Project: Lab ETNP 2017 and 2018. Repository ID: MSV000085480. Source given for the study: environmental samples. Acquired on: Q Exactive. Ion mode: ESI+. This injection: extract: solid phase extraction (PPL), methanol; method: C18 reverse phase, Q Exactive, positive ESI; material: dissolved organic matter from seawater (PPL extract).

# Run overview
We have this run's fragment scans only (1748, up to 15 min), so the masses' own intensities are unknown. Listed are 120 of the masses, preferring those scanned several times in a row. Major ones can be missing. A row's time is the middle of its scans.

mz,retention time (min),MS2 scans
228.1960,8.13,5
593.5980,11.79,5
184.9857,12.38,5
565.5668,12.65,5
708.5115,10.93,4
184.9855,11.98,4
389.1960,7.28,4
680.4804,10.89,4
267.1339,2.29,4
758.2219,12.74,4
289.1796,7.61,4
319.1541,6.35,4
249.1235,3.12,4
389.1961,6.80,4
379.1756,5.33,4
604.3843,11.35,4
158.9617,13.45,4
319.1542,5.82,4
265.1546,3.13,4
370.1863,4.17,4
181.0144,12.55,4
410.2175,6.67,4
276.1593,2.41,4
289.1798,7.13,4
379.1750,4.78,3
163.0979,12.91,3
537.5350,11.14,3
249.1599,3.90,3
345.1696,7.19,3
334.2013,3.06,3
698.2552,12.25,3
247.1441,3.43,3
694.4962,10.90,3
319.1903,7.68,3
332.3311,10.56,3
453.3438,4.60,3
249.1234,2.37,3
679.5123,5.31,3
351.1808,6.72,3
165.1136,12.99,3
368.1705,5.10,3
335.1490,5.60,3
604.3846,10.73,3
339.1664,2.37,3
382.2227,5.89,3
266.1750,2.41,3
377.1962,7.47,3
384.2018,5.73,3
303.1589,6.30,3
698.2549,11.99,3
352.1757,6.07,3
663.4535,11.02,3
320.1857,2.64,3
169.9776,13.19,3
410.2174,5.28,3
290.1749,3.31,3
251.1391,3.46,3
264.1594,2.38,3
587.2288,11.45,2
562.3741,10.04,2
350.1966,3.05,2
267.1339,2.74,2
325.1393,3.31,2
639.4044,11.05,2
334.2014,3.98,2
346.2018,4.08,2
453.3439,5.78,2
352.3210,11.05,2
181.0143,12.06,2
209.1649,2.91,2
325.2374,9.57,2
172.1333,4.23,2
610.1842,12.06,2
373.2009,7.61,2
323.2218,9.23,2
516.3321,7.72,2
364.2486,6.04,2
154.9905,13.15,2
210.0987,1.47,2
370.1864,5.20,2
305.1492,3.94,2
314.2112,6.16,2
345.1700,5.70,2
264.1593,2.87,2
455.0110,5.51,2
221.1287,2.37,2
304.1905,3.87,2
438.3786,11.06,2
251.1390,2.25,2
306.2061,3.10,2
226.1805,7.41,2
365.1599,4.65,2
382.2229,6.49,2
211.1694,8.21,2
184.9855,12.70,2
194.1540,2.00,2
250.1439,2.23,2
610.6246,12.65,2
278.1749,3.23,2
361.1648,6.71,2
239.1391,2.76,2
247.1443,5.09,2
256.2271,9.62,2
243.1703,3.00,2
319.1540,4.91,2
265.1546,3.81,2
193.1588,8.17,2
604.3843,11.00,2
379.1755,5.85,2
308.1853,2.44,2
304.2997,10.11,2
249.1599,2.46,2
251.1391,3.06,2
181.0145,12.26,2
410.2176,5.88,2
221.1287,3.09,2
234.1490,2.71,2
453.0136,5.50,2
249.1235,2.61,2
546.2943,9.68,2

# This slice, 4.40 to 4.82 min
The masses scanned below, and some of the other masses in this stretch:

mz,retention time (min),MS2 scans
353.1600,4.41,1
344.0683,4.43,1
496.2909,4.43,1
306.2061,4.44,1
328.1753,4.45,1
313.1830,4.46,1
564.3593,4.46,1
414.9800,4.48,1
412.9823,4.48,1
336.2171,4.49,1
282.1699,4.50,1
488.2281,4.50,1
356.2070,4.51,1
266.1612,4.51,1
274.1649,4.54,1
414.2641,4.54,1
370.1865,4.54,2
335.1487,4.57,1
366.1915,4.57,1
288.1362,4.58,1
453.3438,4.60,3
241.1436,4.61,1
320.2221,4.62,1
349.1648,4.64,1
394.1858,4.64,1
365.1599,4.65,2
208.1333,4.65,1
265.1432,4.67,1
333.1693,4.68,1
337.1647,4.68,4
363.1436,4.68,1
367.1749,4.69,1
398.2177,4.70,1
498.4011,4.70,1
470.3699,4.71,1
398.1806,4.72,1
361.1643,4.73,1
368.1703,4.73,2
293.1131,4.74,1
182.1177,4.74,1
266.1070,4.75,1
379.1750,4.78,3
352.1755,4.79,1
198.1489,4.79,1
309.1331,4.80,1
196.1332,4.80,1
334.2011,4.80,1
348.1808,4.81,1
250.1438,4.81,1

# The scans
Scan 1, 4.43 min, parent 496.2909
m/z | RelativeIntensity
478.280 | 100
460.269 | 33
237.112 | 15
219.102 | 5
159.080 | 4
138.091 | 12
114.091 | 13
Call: Composition C26H42NO8+; not identified further.

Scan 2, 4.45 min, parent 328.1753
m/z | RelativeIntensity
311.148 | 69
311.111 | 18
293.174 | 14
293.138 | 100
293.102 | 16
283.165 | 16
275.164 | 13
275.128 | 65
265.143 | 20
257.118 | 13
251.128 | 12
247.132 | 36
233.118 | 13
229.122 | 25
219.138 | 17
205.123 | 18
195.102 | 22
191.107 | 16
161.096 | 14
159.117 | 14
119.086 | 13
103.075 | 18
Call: C16H26NO6+; most likely C16H22O6 as [M+NH4]+. No structure assigned.

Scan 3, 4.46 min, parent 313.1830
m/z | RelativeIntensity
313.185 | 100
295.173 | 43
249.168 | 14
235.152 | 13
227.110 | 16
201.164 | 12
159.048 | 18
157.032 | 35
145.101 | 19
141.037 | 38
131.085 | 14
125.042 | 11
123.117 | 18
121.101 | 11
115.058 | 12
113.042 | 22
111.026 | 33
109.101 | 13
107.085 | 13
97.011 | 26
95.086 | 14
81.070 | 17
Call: Ion formula probably C17H29O3S+.

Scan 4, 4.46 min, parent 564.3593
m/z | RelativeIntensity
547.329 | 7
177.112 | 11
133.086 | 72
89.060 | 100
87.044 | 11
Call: Formula C24H50O13, ion [M+NH4]+. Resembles dodecaethylene glycol (OCCOCCOCCOCCOCCOCCOCCOCCOCCOCCOCCOCCO) but not peak for peak; possibly an isomer.

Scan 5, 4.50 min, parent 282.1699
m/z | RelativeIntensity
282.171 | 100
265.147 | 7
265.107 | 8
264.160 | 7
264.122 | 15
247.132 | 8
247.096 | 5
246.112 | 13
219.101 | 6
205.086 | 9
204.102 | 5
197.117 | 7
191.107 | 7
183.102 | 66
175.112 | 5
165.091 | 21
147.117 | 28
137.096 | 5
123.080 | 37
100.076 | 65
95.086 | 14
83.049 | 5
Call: Composition C15H24NO4+; not identified further.

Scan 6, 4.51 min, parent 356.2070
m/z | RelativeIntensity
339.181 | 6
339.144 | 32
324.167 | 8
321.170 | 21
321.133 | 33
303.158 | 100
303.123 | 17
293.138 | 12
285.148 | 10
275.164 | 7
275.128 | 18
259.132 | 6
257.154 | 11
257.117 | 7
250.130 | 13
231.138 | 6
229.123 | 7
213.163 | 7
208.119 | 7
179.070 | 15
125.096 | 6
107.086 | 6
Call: C18H30NO6+; most likely C18H26O6 as [M+NH4]+. No structure assigned.

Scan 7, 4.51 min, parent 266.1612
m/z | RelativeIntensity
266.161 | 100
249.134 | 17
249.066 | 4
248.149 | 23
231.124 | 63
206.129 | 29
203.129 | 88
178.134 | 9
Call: C12H20N5O2+; most likely C12H19N5O2 as [M+H]+. No structure assigned.

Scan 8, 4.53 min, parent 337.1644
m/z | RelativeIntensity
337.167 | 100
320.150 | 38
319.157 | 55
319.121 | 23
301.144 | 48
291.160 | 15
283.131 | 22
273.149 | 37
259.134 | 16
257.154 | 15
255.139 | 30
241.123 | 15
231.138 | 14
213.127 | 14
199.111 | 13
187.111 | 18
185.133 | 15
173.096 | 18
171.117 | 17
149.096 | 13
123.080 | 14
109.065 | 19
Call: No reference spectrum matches. Formula: undetermined. Precursor loses 2 H2O to 301.144, 3 H2O to 283.131, CH2O2 + H2O to 273.149. By mass alone: 173.096 C12H13O+, 171.117 C13H15+, 149.096 C10H13O+, 123.080 C8H11O+, 109.065 C7H9O+.

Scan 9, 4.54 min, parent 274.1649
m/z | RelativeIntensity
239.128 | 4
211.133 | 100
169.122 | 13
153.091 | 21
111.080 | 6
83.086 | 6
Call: Composition C13H24NO5+; not identified further.

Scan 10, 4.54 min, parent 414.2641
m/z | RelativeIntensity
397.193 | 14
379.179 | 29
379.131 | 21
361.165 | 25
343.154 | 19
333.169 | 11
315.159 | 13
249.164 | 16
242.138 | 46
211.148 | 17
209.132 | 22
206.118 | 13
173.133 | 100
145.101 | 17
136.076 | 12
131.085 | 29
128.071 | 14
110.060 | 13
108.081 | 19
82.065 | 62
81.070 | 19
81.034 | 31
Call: Ion C25H36NO4+; neutral C25H35NO4, RDBE 9; structure open.

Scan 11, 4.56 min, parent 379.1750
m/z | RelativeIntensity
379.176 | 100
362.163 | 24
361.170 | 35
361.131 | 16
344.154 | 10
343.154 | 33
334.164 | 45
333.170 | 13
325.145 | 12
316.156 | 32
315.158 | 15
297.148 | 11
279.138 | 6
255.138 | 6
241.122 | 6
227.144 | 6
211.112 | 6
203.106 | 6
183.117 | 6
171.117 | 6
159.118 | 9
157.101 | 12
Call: C20H27O7+; most likely C20H26O7 as [M+H]+. No structure assigned.

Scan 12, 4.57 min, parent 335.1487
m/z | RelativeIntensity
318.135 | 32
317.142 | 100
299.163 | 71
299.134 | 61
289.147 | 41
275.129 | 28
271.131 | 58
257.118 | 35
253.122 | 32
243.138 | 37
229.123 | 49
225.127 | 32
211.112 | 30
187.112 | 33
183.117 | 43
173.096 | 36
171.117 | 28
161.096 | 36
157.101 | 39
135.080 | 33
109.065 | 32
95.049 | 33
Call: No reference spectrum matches. Formula: undetermined. Precursor loses C6H10O5 to 173.096. By mass alone: 171.117 C13H15+, 157.101 C12H13+, 135.080 C9H11O+, 109.065 C7H9O+, 95.049 C6H7O+.

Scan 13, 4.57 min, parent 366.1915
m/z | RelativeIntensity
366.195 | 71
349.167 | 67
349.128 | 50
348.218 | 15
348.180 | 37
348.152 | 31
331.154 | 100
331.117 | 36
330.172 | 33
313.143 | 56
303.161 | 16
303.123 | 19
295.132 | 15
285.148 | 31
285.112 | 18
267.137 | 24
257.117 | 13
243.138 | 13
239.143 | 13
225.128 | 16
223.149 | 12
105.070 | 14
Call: Composition C19H28NO6+; not identified further.

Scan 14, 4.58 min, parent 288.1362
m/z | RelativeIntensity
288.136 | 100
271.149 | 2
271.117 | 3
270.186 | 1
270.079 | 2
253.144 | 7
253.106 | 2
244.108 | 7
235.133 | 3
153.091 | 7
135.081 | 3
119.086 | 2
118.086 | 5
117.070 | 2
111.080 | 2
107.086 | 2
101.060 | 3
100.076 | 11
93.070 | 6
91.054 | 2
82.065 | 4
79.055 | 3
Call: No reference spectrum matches. Formula: undetermined. By mass alone: 118.086 C5H12NO2+, 101.060 C5H9O2+, 100.076 C5H10NO+, 93.070 C7H9+, 82.065 C5H8N+.

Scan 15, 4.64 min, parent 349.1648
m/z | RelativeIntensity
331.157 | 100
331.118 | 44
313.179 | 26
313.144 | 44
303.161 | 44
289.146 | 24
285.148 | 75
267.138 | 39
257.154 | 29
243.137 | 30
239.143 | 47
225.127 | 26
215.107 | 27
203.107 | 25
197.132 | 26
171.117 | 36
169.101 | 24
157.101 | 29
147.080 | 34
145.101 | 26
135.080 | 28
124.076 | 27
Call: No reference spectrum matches. Formula: undetermined. Precursor loses 2 H2O to 313.144, CH2O2 + H2O to 285.148, C6H10O4 to 203.107, C6H12O6 to 169.101. By mass alone: 171.117 C13H15+, 157.101 C12H13+, 145.101 C11H13+, 135.080 C9H11O+, 124.076 C7H10NO+.

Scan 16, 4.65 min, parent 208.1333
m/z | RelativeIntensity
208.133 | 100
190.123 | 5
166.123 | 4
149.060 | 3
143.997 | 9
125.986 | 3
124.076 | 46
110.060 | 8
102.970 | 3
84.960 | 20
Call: Ion formula probably C12H18NO2+.

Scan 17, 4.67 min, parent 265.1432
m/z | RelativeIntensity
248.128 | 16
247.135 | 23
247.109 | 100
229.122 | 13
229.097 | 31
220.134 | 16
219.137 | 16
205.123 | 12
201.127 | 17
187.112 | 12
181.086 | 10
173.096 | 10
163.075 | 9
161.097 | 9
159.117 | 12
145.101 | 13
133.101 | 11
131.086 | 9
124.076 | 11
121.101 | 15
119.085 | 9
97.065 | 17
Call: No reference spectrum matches. Formula: undetermined. Precursor loses 2 H2O to 229.122, CH2O2 to 219.137, C2H4O2 to 205.123, CH2O2 + H2O to 201.127. By mass alone: 159.117 C12H15+, 145.101 C11H13+, 133.101 C10H13+, 121.101 C9H13+, 97.065 C6H9O+.

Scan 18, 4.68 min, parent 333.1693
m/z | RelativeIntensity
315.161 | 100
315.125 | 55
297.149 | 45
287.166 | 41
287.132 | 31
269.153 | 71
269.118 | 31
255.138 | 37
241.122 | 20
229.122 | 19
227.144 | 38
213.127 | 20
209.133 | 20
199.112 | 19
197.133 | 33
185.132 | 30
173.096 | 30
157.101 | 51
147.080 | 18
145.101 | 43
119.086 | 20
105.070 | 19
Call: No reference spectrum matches. Formula: undetermined. Precursor loses 2 H2O to 297.149, CH2O2 + H2O to 269.153. By mass alone: 157.101 C12H13+, 147.080 C10H11O+, 145.101 C11H13+, 119.086 C9H11+, 105.070 C8H9+.

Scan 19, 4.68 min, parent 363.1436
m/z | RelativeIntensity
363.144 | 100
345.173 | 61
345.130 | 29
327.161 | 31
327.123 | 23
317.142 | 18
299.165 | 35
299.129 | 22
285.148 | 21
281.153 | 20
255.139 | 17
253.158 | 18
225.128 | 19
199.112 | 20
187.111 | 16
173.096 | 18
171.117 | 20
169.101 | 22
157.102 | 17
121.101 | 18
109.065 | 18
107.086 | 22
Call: C19H23O7+; most likely C19H22O7 as [M+H]+. No structure assigned.

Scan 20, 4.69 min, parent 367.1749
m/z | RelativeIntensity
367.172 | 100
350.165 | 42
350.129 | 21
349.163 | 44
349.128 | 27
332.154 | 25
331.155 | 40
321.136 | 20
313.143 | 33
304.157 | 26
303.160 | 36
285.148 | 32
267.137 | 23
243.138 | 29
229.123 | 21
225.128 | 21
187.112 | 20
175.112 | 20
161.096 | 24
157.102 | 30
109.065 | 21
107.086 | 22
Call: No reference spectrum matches. Formula: undetermined. Precursor loses 2 H2O to 331.155, 3 H2O to 313.143, CH2O2 + H2O to 303.160, C6H12O6 to 187.112. By mass alone: 157.102 C12H13+, 109.065 C7H9O+, 107.086 C8H11+.

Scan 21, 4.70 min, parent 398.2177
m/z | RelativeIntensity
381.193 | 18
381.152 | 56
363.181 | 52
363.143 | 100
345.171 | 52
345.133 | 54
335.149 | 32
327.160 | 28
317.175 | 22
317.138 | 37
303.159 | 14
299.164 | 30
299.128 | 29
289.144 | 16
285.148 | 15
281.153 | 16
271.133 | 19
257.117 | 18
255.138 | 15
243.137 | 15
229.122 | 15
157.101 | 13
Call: C20H32NO7+; most likely C20H28O7 as [M+NH4]+. No structure assigned.

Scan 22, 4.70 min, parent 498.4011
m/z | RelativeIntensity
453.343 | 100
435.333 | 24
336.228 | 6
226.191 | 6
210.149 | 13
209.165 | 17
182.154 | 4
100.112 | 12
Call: Ion formula probably C25H56NO8+. This spectrum alone may not be enough to confirm it.
Candidates for C25H52O8 [M+NH4]+, with the chance of each: CCCCCCCCCCCOCCOCCOCCOCCOCCOCCOCCO (0.35) | something else (0.65)

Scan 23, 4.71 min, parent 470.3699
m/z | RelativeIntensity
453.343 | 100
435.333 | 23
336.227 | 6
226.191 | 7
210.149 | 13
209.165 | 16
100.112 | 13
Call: Tentatively O=C1CCCCC(=O)NCCCCCCNC(=O)CCCCC(=O)NCCCCCCN1 (C24H44N4O4, [M+NH4]+).
Candidates for C24H44N4O4 [M+NH4]+, with the chance of each: O=C1CCCCC(=O)NCCCCCCNC(=O)CCCCC(=O)NCCCCCCN1 (0.68) | something else (0.32)

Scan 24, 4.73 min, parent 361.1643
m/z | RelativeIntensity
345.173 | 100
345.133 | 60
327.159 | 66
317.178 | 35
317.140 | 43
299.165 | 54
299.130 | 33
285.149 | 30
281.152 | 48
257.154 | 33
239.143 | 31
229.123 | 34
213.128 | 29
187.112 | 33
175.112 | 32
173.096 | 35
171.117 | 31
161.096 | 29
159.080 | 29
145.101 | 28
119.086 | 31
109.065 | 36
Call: Composition C20H25O6+; not identified further.

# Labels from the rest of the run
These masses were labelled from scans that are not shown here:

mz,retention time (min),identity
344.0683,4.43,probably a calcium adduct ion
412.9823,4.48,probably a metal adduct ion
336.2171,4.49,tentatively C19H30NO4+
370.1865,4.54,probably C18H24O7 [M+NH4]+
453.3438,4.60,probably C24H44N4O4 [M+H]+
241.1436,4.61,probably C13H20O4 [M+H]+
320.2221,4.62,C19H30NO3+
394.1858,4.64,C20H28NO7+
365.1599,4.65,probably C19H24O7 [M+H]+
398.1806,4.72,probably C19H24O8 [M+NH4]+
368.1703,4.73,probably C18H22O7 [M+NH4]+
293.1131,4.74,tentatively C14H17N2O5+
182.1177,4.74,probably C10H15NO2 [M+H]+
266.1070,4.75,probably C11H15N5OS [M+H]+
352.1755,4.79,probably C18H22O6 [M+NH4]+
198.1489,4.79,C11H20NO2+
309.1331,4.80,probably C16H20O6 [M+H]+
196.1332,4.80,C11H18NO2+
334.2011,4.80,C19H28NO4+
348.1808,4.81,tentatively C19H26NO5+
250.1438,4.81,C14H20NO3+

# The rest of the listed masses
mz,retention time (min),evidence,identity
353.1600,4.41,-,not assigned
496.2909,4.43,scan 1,C26H42NO8+
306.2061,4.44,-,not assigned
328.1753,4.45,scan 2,probably C16H22O6 [M+NH4]+
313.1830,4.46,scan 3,tentatively C17H29O3S+
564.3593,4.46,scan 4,"tentatively dodecaethylene glycol or an isomer, C24H50O13 [M+NH4]+, usually a lab contaminant"
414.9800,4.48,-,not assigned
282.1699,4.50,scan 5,C15H24NO4+
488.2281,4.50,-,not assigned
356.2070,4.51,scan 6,probably C18H26O6 [M+NH4]+
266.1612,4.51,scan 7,probably C12H19N5O2 [M+H]+
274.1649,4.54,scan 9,C13H24NO5+
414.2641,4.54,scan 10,C25H36NO4+
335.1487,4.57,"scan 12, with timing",probably [M+H-H2O]+ of the molecule that gives 370.1865 (C18H24O7)
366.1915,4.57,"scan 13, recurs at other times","C19H28NO6+ (perhaps background, or a peak's tail)"
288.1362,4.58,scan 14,not assigned
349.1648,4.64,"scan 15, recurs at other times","not assigned (perhaps background, or a peak's tail)"
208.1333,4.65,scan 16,tentatively C12H18NO2+
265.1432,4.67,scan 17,not assigned
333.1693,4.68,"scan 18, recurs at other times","not assigned (perhaps background, or a peak's tail)"
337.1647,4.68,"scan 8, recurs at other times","not assigned (perhaps background, or a peak's tail)"
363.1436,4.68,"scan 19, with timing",probably [M+H-H2O]+ of the molecule that gives 398.1806 (C19H24O8)
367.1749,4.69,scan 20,not assigned
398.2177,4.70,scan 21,probably C20H28O7 [M+NH4]+
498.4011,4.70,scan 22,tentatively C25H56NO8+
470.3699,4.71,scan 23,"tentatively O=C1CCCCC(=O)NCCCCCCNC(=O)CCCCC(=O)NCCCCCCN1, C24H44N4O4 [M+NH4]+, usually a lab contaminant"
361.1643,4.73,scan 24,C20H25O6+
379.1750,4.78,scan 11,probably C20H26O7 [M+H]+

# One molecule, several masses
- At 4.54 min, 2 masses probably come from one molecule, C18H24O7: 370.1865 [M+NH4]+ and 335.1487 [M+H-H2O]+.
- At 4.72 min, 2 masses probably come from one molecule, C19H24O8: 398.1806 [M+NH4]+ and 363.1436 [M+H-H2O]+.